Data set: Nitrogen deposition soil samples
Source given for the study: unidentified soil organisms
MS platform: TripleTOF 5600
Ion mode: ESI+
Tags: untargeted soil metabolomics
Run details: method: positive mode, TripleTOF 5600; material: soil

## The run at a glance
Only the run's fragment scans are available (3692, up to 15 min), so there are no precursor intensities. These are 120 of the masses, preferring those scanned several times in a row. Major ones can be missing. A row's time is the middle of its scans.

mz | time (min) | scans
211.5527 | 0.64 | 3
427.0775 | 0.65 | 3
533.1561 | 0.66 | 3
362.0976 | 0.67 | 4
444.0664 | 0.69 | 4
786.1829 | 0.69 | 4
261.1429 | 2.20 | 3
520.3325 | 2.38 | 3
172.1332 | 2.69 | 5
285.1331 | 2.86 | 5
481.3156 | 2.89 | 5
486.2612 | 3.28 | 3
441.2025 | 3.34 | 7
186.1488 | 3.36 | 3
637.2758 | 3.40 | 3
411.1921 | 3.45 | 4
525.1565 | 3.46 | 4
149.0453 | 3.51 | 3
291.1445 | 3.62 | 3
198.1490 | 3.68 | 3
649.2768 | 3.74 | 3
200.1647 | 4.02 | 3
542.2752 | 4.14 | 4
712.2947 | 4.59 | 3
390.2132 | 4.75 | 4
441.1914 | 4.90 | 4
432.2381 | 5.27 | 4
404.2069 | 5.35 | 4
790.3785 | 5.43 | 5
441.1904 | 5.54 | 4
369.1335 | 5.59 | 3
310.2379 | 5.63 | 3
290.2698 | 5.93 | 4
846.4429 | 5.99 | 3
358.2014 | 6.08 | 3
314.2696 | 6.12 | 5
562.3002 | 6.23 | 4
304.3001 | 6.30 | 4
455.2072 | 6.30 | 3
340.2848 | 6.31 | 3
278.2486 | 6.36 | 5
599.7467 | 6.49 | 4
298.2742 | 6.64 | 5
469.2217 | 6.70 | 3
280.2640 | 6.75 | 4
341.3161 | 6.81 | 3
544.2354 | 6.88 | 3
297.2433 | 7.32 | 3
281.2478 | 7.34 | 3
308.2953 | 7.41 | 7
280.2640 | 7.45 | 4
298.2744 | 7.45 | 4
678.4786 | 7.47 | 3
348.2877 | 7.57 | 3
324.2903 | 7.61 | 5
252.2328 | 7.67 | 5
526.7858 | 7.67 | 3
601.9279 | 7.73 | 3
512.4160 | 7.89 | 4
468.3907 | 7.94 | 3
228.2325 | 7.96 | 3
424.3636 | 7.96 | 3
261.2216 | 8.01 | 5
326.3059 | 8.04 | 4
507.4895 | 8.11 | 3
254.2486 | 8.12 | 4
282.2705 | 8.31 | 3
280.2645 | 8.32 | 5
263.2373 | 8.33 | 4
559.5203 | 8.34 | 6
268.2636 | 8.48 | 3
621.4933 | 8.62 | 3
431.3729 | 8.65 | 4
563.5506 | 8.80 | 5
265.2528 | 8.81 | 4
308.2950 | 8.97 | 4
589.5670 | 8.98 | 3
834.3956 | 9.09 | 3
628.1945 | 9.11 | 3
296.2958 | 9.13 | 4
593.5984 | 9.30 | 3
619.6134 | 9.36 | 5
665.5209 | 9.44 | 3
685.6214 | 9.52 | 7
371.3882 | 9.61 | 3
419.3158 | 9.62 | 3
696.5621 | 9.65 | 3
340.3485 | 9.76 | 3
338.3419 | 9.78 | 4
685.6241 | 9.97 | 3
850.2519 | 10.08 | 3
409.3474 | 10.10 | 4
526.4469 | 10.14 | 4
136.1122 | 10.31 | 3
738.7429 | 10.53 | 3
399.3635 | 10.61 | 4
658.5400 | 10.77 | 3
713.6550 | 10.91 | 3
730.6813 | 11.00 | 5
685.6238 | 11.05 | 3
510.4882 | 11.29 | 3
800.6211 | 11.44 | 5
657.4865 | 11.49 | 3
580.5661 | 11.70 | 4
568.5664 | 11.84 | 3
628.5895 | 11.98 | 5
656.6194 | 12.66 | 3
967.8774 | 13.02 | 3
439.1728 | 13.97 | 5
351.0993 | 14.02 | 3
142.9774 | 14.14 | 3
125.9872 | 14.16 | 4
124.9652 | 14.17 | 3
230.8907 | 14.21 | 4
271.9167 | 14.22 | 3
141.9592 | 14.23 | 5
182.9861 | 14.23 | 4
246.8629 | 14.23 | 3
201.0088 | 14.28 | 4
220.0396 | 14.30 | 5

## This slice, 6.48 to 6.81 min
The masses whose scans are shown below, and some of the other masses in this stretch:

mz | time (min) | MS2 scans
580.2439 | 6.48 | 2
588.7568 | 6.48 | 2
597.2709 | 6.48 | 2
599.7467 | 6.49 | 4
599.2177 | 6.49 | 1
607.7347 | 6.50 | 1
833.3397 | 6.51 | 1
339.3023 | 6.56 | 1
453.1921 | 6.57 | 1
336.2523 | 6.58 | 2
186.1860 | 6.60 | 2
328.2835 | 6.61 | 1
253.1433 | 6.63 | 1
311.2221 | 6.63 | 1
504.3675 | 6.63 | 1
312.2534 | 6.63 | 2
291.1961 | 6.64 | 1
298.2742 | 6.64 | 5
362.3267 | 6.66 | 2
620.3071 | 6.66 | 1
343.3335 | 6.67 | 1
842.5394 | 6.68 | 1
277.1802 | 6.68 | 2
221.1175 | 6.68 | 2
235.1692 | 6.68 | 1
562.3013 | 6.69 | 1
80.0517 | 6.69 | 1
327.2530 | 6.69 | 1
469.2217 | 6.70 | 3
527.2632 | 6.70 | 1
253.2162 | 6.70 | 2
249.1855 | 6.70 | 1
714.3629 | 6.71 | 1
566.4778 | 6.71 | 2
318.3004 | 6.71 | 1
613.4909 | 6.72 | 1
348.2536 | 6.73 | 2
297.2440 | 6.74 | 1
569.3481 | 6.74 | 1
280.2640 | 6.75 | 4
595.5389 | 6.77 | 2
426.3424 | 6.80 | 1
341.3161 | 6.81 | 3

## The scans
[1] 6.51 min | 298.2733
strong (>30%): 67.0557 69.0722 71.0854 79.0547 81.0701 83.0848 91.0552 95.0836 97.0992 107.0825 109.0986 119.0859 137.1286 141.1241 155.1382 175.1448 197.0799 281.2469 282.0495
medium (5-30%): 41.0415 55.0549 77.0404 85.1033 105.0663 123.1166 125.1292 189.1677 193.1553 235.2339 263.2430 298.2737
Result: Composition C18H36NO2+; not identified further. Much of the strong signal is not assigned to this ion.

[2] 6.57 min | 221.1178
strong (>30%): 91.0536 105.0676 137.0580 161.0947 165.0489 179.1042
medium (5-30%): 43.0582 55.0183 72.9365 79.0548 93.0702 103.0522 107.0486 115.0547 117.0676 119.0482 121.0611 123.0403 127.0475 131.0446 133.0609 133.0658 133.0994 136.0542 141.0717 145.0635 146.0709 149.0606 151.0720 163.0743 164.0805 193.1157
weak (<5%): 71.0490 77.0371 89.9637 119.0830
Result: Likely formula C13H16O3 ([M+H]+, ion C13H17O3+). Much of the strong signal is not assigned to this ion.

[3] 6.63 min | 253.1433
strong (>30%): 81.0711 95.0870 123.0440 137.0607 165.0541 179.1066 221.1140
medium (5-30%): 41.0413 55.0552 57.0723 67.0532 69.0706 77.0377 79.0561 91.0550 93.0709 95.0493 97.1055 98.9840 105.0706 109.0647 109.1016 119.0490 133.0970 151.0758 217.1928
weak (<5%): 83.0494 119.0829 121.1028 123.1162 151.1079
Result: Likely formula C14H20O4 ([M+H]+, ion C14H21O4+).
Assigned peaks: m/z 55.0552 C4H7+; m/z 67.0532 C5H7+; m/z 69.0706 C5H9+; m/z 77.0377 C6H5+; m/z 81.0711 C6H9+; m/z 91.0550 C7H7+; m/z 93.0709 C7H9+; m/z 95.0493 C6H7O+; m/z 95.0870 C7H11+; m/z 105.0706 C8H9+; m/z 109.0647 C7H9O+; m/z 109.1016 C8H13+; m/z 119.0490 C8H7O+; m/z 123.0440 C7H7O2+; m/z 137.0607 C8H9O2+; m/z 151.0758 C9H11O2+; m/z 165.0541 C9H9O3+ loss of C5H12O; m/z 179.1066 C11H15O2+ loss of C3H6O2

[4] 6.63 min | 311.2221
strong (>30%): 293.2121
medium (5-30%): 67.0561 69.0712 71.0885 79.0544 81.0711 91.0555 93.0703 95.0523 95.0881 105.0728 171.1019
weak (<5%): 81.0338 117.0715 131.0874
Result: Composition C18H31O4+; not identified further.
Assigned peaks: m/z 69.0712 C5H9+; m/z 79.0544 C6H7+; m/z 81.0711 C6H9+; m/z 91.0555 C7H7+; m/z 93.0703 C7H9+; m/z 171.1019 C9H15O3+; m/z 293.2121 C18H29O3+ loss of H2O

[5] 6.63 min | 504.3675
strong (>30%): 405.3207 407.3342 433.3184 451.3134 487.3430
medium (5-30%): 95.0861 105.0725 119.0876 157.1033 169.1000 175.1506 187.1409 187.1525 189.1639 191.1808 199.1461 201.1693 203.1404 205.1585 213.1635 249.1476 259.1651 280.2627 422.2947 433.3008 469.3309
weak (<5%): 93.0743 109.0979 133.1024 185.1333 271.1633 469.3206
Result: Tentative composition C30H50NO5+.

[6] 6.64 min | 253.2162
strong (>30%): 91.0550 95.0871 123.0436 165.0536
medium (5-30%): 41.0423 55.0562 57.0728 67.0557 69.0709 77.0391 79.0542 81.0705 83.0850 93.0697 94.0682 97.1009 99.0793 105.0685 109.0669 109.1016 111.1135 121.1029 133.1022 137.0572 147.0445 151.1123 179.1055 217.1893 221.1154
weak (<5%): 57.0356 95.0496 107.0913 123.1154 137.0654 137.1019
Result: Likely formula C16H28O2 ([M+H]+, ion C16H29O2+).

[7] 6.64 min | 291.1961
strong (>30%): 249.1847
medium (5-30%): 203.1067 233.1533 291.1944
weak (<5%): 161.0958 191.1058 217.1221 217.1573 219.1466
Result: Composition C18H27O3+; not identified further.
Structure candidates, most likely first: COC(=O)CC(O)c1cc(C(C)(C)C)c(O)c(C(C)(C)C)c1 as [M+H-H2O]+, p=0.08; 1-(3,5-ditert-butyl-4-hydroxyphenyl)butane-1,3-dione, CC(=O)CC(=O)c1cc(C(C)(C)C)c(O)c(C(C)(C)C)c1 as [M+H]+, p=0.05; none of these, p=0.87
Assigned peaks: m/z 161.0958 C11H13O+; m/z 203.1067 C13H15O2+ loss of C5H12O; m/z 217.1221 C14H17O2+ loss of C4H10O; m/z 233.1533 C15H21O2+ loss of C3H6O; m/z 249.1847 C16H25O2+ loss of C2H2O; m/z 291.1944 precursor

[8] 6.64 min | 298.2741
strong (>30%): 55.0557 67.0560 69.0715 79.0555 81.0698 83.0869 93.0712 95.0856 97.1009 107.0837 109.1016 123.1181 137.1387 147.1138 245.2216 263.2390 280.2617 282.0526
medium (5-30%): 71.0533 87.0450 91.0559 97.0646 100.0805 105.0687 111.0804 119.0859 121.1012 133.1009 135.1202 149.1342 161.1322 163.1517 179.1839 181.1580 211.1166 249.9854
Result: Likely formula C18H35NO2 ([M+H]+, ion C18H36NO2+). Class: Fatty Acyls.
Assigned peaks: m/z 55.0557 C4H7+; m/z 67.0560 C5H7+; m/z 69.0715 C5H9+; m/z 79.0555 C6H7+; m/z 81.0698 C6H9+; m/z 83.0869 C6H11+; m/z 87.0450 C4H7O2+; m/z 91.0559 C7H7+; m/z 93.0712 C7H9+; m/z 95.0856 C7H11+; m/z 97.0646 C6H9O+; m/z 97.1009 C7H13+; m/z 105.0687 C8H9+; m/z 109.1016 C8H13+; m/z 111.0804 C7H11O+; m/z 119.0859 C9H11+; m/z 121.1012 C9H13+; m/z 123.1181 C9H15+; m/z 133.1009 C10H13+; m/z 149.1342 C11H17+; m/z 161.1322 C12H17+; m/z 181.1580 C12H21O+; m/z 263.2390 C18H31O+ loss of H2O + NH3; m/z 280.2617 C18H34NO+ loss of H2O

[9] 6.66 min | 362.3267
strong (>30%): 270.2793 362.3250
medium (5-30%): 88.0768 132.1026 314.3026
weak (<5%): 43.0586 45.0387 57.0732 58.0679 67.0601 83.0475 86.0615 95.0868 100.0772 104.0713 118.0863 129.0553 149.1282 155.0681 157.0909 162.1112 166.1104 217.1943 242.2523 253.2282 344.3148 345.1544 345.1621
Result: Composition C20H44NO4+; not identified further. This scan alone may not settle the call.
Assigned peaks: m/z 86.0615 C4H8NO+; m/z 88.0768 C4H10NO+; m/z 95.0868 C7H11+; m/z 104.0713 C4H10NO2+; m/z 132.1026 C6H14NO2+; m/z 270.2793 C17H36NO+ loss of C3H8O3; m/z 344.3148 C20H42NO3+ loss of H2O; m/z 362.3250 precursor

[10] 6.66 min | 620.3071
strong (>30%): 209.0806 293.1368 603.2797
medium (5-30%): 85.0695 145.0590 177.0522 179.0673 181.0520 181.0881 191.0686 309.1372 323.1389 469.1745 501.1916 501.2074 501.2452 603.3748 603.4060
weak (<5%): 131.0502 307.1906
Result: Neutral losses: NH3 to 603.2797. No confident formula. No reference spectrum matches.

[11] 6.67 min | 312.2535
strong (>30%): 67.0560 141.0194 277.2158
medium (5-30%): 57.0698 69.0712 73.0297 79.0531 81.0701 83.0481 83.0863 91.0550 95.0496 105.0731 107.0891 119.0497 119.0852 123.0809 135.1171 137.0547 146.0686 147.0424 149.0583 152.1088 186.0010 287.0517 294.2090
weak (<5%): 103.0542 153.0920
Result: Tentative composition C18H34NO3+.
Assigned peaks: m/z 57.0698 C4H9+; m/z 67.0560 C5H7+; m/z 69.0712 C5H9+; m/z 73.0297 C3H5O2+; m/z 79.0531 C6H7+; m/z 81.0701 C6H9+; m/z 83.0481 C5H7O+; m/z 83.0863 C6H11+; m/z 91.0550 C7H7+; m/z 95.0496 C6H7O+; m/z 103.0542 C8H7+; m/z 119.0497 C8H7O+; m/z 119.0852 C9H11+; m/z 123.0809 C8H11O+; m/z 135.1171 C10H15+; m/z 152.1088 C9H14NO+; m/z 153.0920 C9H13O2+; m/z 277.2158 C18H29O2+ loss of H2O + NH3

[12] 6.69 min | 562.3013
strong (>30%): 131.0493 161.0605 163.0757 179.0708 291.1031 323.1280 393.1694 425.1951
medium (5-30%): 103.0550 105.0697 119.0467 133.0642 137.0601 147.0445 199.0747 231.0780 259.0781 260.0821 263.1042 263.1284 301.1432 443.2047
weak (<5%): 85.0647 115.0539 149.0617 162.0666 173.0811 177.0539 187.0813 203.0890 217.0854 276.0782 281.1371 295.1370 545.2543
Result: [M+NH4]+ of C30H40O9; a weak lead is COc1cc(C(O)C(COC(=O)CC(C)C)Oc2ccc(C=CCOC(=O)CC(C)C)cc2OC)ccc1O or something close to it.
Structure candidates for C30H40O9 [M+NH4]+, most likely first: COc1cc(C(O)C(COC(=O)CC(C)C)Oc2ccc(C=CCOC(=O)CC(C)C)cc2OC)ccc1O, p=0.41; none of these, p=0.59
Assigned peaks: m/z 103.0550 C8H7+; m/z 105.0697 C8H9+; m/z 131.0493 C9H7O+; m/z 133.0642 C9H9O+; m/z 137.0601 C8H9O2+; m/z 147.0445 C9H7O2+; m/z 161.0605 C10H9O2+; m/z 163.0757 C10H11O2+; m/z 179.0708 C10H11O3+; m/z 199.0747 C13H11O2+; m/z 217.0854 C13H13O3+; m/z 259.0781 C18H11O2+; m/z 263.1284 C15H19O4+; m/z 281.1371 C15H21O5+; m/z 291.1031 C19H15O3+; m/z 301.1432 C18H21O4+; m/z 443.2047 C25H31O7+

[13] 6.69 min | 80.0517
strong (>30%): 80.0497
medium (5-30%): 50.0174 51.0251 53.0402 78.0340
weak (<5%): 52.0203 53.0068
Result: Composition C5H6N+; not identified further.

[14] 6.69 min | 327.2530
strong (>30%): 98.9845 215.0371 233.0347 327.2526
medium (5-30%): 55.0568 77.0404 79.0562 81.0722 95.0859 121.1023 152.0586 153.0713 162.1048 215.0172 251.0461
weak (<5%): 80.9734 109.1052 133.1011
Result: Tentative composition C19H35O4+. This scan alone may not settle the call. Much of the strong signal is not assigned to this ion.

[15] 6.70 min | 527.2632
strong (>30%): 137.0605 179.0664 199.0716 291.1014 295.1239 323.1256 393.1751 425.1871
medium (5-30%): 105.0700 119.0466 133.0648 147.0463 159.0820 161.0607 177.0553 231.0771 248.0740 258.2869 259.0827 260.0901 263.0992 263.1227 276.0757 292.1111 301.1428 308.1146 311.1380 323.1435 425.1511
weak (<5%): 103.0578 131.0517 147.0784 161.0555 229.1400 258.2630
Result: Comes out with scan 12, and together they fit one molecule, C30H40O9, as [M+NH4]+ there and [M+H-H2O]+ here. So this ion is probably C30H39O8+.

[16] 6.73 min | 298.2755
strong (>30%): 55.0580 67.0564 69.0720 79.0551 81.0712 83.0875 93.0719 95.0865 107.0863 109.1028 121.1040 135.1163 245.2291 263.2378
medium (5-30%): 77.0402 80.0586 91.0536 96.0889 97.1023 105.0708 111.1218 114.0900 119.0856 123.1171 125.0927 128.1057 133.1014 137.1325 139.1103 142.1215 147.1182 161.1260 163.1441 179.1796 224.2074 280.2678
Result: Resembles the [M+H]+ spectrum of FA 18:2 (m/z 281.2475); the precursor differs by +H3N. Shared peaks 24, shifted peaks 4. That gives C18H36NO2+. The link is tentative.
Assigned peaks: m/z 79.0551 C6H7+; m/z 81.0712 C6H9+; m/z 91.0536 C7H7+; m/z 95.0865 C7H11+; m/z 97.1023 C7H13+; m/z 105.0708 C8H9+; m/z 107.0863 C8H11+; m/z 109.1028 C8H13+; m/z 119.0856 C9H11+; m/z 123.1171 C9H15+; m/z 133.1014 C10H13+; m/z 135.1163 C10H15+; m/z 137.1325 C10H17+; m/z 147.1182 C11H15+

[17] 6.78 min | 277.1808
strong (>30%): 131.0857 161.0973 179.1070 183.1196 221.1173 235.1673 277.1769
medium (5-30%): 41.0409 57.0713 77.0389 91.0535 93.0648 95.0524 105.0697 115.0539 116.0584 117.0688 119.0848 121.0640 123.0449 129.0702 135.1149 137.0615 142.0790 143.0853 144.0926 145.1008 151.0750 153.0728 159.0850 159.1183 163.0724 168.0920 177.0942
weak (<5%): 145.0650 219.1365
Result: Neutral losses: C4H8 to 221.1173. Fragments with one fitting formula: 159.1183 C12H15+, 77.0389 C6H5+, 57.0713 C4H9+. No confident formula. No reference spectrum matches.

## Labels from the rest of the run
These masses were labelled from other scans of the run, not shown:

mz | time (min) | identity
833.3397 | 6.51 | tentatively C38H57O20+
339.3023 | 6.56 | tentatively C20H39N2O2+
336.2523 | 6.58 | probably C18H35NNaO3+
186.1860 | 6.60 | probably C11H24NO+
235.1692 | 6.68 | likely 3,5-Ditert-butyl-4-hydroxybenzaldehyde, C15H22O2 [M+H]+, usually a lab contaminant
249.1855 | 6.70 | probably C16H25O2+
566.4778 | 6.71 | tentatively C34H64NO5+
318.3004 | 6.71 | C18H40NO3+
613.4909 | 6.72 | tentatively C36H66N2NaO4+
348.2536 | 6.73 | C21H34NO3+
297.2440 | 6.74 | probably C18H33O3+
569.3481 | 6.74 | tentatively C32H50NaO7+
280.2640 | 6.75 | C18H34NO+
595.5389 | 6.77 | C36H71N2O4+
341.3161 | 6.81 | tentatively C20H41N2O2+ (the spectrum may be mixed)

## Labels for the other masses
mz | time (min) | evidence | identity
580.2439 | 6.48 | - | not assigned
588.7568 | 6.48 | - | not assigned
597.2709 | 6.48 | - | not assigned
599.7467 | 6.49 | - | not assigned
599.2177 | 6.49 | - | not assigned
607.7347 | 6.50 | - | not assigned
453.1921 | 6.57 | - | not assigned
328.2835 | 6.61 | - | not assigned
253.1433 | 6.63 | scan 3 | probably C14H20O4 [M+H]+
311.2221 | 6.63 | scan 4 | C18H31O4+
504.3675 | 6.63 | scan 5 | tentatively C30H50NO5+
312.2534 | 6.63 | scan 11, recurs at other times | tentatively C18H34NO3+ (perhaps background, or a peak's tail)
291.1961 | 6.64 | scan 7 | C18H27O3+
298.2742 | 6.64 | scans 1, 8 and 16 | probably C18H35NO2 [M+H]+
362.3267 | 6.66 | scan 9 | probably C20H44NO4+
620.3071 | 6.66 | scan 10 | not assigned
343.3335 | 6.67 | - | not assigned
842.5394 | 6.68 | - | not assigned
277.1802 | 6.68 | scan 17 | not assigned
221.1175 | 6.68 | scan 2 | probably C13H16O3 [M+H]+ (the spectrum may be mixed)
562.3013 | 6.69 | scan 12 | tentatively COc1cc(C(O)C(COC(=O)CC(C)C)Oc2ccc(C=CCOC(=O)CC(C)C)cc2OC)ccc1O or an isomer, C30H40O9 [M+NH4]+
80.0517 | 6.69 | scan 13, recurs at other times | probably C5H6N+ (perhaps background, or a peak's tail)
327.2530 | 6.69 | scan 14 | tentatively C19H35O4+ (the spectrum may be mixed)
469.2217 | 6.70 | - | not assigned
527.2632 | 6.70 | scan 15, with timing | probably [M+H-H2O]+ of the molecule that gives 562.3013 (C30H40O9)
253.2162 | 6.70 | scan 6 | probably C16H28O2 [M+H]+
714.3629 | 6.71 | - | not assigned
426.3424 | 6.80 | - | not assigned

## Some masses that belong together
- At 6.69 min, 2 masses probably come from one molecule, tentatively COc1cc(C(O)C(COC(=O)CC(C)C)Oc2ccc(C=CCOC(=O)CC(C)C)cc2OC)ccc1O or an isomer (C30H40O9): 562.3013 [M+NH4]+ and 527.2632 [M+H-H2O]+.